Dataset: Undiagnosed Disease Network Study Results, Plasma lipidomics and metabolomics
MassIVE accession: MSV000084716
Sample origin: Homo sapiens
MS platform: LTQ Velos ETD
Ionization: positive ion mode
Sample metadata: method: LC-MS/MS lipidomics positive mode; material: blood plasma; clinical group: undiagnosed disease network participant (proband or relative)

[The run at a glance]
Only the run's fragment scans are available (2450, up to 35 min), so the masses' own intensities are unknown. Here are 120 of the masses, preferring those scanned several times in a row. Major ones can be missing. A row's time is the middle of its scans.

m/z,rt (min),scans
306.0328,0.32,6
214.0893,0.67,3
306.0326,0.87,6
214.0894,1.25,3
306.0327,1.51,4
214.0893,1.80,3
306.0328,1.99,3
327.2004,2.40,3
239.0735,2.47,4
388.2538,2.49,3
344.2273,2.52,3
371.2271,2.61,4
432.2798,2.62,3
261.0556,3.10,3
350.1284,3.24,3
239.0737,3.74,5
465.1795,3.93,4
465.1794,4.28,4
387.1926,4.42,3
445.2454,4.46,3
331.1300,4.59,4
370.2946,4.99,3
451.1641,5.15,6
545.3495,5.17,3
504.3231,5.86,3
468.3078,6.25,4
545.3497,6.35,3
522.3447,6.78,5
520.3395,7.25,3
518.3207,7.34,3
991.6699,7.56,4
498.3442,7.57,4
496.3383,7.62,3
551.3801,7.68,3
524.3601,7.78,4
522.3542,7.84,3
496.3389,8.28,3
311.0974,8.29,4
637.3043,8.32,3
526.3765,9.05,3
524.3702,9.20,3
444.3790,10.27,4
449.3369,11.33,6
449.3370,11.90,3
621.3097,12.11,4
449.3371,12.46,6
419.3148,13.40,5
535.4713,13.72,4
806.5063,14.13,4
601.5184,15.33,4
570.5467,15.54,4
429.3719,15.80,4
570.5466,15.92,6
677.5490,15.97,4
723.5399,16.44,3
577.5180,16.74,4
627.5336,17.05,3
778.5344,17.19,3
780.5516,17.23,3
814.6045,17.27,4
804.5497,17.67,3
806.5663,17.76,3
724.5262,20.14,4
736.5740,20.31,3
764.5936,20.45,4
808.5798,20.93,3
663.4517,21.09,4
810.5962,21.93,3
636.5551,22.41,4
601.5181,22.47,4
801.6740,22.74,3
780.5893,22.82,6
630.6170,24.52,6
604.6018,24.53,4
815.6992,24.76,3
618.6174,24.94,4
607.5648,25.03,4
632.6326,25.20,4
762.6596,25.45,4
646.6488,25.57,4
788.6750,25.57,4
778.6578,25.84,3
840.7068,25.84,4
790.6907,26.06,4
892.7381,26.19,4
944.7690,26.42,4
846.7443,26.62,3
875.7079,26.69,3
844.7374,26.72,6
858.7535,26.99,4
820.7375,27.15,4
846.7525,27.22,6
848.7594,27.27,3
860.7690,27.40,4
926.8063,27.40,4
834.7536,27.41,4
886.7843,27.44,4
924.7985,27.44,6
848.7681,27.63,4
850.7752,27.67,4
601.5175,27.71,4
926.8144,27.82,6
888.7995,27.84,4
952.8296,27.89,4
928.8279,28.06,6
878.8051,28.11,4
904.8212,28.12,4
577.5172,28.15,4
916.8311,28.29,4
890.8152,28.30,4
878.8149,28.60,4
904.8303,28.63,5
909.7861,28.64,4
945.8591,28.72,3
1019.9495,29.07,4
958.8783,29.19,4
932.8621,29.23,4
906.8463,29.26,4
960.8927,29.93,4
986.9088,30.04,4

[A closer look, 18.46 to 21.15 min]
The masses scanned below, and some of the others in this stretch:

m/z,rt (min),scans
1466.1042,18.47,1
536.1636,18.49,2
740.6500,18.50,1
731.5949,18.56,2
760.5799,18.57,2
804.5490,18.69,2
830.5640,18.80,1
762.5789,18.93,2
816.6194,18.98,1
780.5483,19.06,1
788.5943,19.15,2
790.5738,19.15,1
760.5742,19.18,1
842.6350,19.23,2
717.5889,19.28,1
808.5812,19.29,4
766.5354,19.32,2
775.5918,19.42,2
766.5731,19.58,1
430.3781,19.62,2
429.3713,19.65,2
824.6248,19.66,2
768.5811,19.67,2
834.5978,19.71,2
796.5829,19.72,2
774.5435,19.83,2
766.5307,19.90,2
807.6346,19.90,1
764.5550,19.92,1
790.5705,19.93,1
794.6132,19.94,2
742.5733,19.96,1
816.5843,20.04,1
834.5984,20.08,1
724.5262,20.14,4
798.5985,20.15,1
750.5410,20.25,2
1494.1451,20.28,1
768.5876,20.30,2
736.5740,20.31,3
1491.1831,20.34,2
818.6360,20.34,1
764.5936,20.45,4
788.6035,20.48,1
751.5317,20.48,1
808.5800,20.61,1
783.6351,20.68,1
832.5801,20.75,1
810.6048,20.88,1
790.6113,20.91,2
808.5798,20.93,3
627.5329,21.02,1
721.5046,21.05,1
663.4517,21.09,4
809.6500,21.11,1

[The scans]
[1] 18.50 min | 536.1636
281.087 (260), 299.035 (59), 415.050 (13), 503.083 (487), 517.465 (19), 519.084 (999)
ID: Likely siloxane background ion. A better scan would help confirm this.

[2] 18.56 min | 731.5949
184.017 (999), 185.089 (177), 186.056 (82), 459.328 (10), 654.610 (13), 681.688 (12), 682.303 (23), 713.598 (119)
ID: Tentative composition C41H82N2O6P+. What was isolated is the M+2 isotope of that ion.

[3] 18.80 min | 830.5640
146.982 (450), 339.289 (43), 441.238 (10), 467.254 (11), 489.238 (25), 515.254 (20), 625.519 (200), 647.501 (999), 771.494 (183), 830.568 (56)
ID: C46H82NNaO8P+; most likely C46H82NO8P as [M+Na]+. No structure assigned. Class: Glycerophospholipids.
Peak formulas, by exact mass:
  146.982 C2H5NaO4P+
  339.289 C21H39O3+
  771.494 C43H73NaO8P+
  830.568 precursor

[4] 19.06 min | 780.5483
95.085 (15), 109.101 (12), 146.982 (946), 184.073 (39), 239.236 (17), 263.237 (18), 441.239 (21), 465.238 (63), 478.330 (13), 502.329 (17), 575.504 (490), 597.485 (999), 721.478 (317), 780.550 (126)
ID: C42H80NNaO8P+; most likely C42H80NO8P as [M+Na]+. No structure assigned. Class: Glycerophospholipids.
Peak formulas, by exact mass:
  146.982 C2H5NaO4P+
  465.238 C23H39NaO6P+
  575.504 C37H67O4+
  721.478 C39H71NaO8P+
  780.550 precursor

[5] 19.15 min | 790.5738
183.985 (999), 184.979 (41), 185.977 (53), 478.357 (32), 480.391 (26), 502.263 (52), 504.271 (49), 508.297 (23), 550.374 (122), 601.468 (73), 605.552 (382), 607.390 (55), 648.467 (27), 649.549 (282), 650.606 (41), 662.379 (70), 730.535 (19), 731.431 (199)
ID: Tentative composition C46H81NO7P+. Much of the strong signal is not assigned to this ion.

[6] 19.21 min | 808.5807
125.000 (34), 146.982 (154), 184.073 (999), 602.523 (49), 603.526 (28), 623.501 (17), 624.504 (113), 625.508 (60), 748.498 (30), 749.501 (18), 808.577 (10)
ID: A weak lead: PC 38:5, C46H82NO8P, [M+H]+.
Peak formulas, by exact mass:
  184.073 C5H15NO4P+
  808.577 precursor

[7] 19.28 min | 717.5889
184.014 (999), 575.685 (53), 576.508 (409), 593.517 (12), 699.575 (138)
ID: Tentative composition C40H82N2O6P+. A better scan would help confirm this.

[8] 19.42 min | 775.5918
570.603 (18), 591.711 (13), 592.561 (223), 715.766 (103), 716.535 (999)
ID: Probably PC 34:2, C42H80NO8P, as [M+NH4]+. A better scan would help confirm this.

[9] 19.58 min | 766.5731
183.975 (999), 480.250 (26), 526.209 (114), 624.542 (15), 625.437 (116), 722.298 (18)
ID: Tentative composition C44H81NO7P+.

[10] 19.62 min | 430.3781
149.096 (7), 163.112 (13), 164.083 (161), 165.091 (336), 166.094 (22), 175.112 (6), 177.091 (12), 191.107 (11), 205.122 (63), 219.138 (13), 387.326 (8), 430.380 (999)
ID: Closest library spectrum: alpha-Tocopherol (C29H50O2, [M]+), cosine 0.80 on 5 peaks; too weak to name it.

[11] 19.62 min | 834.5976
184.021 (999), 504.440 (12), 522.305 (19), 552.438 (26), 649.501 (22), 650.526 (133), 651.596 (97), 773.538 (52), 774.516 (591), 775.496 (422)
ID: Tentative composition C48H85NO8P+. A better scan would help confirm this.

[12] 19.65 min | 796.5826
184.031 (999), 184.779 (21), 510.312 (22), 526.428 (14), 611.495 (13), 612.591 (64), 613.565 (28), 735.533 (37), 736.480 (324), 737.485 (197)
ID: C45H83NO8P+; most likely C45H82NO8P as [M+H]+. No structure assigned. Class: Glycerophospholipids.
Peak formulas, by exact mass:
  612.591 C38H78NO4+

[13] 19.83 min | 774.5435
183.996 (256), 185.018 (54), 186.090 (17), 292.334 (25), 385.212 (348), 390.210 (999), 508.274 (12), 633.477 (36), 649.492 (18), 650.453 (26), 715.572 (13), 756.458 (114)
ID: Tentative composition C45H77NO7P+. A better scan would help confirm this.
Peak formulas, by exact mass:
  385.212 C20H34O5P+

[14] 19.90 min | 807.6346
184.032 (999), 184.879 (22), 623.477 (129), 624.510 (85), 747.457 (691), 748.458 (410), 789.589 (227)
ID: Tentative composition C47H88N2O6P+. A better scan would help confirm this. Much of the strong signal is not assigned to this ion.

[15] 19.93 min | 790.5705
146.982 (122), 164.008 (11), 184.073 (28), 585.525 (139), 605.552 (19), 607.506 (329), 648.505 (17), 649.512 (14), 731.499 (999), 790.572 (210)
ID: C44H82NNaO7P+; most likely C44H82NO7P as [M+Na]+. No structure assigned. Class: Glycerophospholipids.
Peak formulas, by exact mass:
  146.982 C2H5NaO4P+
  585.525 C39H69O3+
  731.499 C41H73NaO7P+
  790.572 precursor

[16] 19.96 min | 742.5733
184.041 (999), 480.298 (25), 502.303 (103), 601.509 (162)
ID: Tentative composition C42H81NO7P+. A better scan would help confirm this. Much of the strong signal is not assigned to this ion.

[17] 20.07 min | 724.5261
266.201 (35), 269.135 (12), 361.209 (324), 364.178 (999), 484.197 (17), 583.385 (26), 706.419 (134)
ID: Tentative composition C41H75NO7P+. A better scan would help confirm this.

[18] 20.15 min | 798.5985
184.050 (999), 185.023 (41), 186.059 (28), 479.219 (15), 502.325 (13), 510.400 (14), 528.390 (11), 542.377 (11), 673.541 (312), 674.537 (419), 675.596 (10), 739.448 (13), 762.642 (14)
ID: Ion formula C45H85NO8P+; adduct and structure open. Class: Glycerophospholipids. A better scan would help confirm this.

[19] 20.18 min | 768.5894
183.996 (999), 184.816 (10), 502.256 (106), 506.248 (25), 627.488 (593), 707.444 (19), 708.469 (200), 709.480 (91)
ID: Tentative composition C44H83NO7P+. A better scan would help confirm this.

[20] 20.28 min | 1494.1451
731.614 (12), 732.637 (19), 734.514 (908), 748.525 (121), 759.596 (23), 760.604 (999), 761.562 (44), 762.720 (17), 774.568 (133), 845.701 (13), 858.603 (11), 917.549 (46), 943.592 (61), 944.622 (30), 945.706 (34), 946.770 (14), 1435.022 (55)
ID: Tentative composition C80H164N2NaO16P2+. Another ion of the same compound would help confirm this. Much of the strong signal is not assigned to this ion.

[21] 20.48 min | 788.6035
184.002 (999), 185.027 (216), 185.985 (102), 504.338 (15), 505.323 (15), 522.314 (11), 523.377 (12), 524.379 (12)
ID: Tentative composition C44H85NO8P+. What was isolated is the M+2 isotope of that ion.

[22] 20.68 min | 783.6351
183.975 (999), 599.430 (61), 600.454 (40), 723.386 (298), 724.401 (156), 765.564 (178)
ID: Tentative composition C45H88N2O6P+. A better scan would help confirm this.

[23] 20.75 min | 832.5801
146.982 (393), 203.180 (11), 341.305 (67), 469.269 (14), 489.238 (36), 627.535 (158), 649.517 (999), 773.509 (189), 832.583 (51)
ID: A weak lead: PC 38:4, C46H84NO8P, [M+Na]+.
Peak formulas, by exact mass:
  146.982 C2H5NaO4P+
  341.305 C21H41O3+
  773.509 C43H75NaO8P+
  832.583 precursor

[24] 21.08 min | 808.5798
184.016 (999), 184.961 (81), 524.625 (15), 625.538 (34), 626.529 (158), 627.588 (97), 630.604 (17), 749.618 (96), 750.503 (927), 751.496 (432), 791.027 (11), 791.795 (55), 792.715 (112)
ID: Tentative composition C44H84NNaO8P+. Class: Glycerophospholipids. A better scan would help confirm this.
Peak formulas, by exact mass:
  184.961 C4H3NaO5P+
  750.503 C40H74NNaO8P+

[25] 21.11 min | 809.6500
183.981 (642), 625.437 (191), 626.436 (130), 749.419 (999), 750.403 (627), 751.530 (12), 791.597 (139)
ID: Tentative composition C47H90N2O6P+. A better scan would help confirm this. Much of the strong signal is not assigned to this ion.

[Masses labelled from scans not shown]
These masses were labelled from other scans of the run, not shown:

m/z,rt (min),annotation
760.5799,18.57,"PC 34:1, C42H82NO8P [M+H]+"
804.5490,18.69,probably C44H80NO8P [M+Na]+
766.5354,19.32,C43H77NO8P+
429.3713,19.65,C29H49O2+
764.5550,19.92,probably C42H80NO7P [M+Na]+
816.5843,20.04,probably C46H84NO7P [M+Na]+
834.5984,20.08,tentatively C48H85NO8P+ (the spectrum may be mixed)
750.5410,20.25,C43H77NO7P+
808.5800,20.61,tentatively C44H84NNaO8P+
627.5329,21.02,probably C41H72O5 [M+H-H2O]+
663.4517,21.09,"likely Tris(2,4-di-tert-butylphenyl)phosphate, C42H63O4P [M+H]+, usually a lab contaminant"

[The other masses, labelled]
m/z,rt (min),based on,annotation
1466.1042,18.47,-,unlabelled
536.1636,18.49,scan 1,probably a siloxane background ion
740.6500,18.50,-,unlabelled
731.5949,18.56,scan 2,perhaps an isotope peak of C41H82N2O6P+
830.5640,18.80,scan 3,probably C46H82NO8P [M+Na]+
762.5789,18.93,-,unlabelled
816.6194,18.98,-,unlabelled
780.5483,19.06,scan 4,probably C42H80NO8P [M+Na]+
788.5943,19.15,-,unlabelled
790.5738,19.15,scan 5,tentatively C46H81NO7P+ (the spectrum may be mixed)
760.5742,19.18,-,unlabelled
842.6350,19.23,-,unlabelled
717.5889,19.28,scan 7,tentatively C40H82N2O6P+
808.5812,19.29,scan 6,"tentatively PC 38:5, C46H82NO8P [M+H]+"
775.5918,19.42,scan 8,"likely PC 34:2, C42H80NO8P [M+NH4]+"
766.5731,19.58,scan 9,tentatively C44H81NO7P+
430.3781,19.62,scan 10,unlabelled
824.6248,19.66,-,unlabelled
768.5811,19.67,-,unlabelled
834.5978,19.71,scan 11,tentatively C48H85NO8P+
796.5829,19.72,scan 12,probably C45H82NO8P [M+H]+
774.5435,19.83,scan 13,tentatively C45H77NO7P+
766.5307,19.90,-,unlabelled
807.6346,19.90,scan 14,tentatively C47H88N2O6P+ (the spectrum may be mixed)
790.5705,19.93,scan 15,probably C44H82NO7P [M+Na]+
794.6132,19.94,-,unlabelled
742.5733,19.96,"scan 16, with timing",probably [M+H]+ of the molecule that gives 764.5550 (C42H80NO7P)
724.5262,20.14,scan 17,tentatively C41H75NO7P+
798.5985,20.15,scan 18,probably C45H85NO8P+
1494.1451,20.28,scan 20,tentatively C80H164N2NaO16P2+ (the spectrum may be mixed)
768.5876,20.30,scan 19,tentatively C44H83NO7P+
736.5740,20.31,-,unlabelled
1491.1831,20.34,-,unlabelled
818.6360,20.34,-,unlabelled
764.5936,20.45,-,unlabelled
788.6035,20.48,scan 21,perhaps an isotope peak of C44H85NO8P+
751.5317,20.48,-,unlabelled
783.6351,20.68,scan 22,tentatively C45H88N2O6P+
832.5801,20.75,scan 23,"tentatively PC 38:4, C46H84NO8P [M+Na]+"
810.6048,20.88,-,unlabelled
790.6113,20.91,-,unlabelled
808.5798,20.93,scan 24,tentatively C44H84NNaO8P+
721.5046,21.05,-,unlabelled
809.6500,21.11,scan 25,tentatively C47H90N2O6P+ (the spectrum may be mixed)

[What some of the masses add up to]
- At 19.92 min, 2 masses probably come from one molecule, C42H80NO7P: 764.5550 [M+Na]+ and 742.5733 [M+H]+.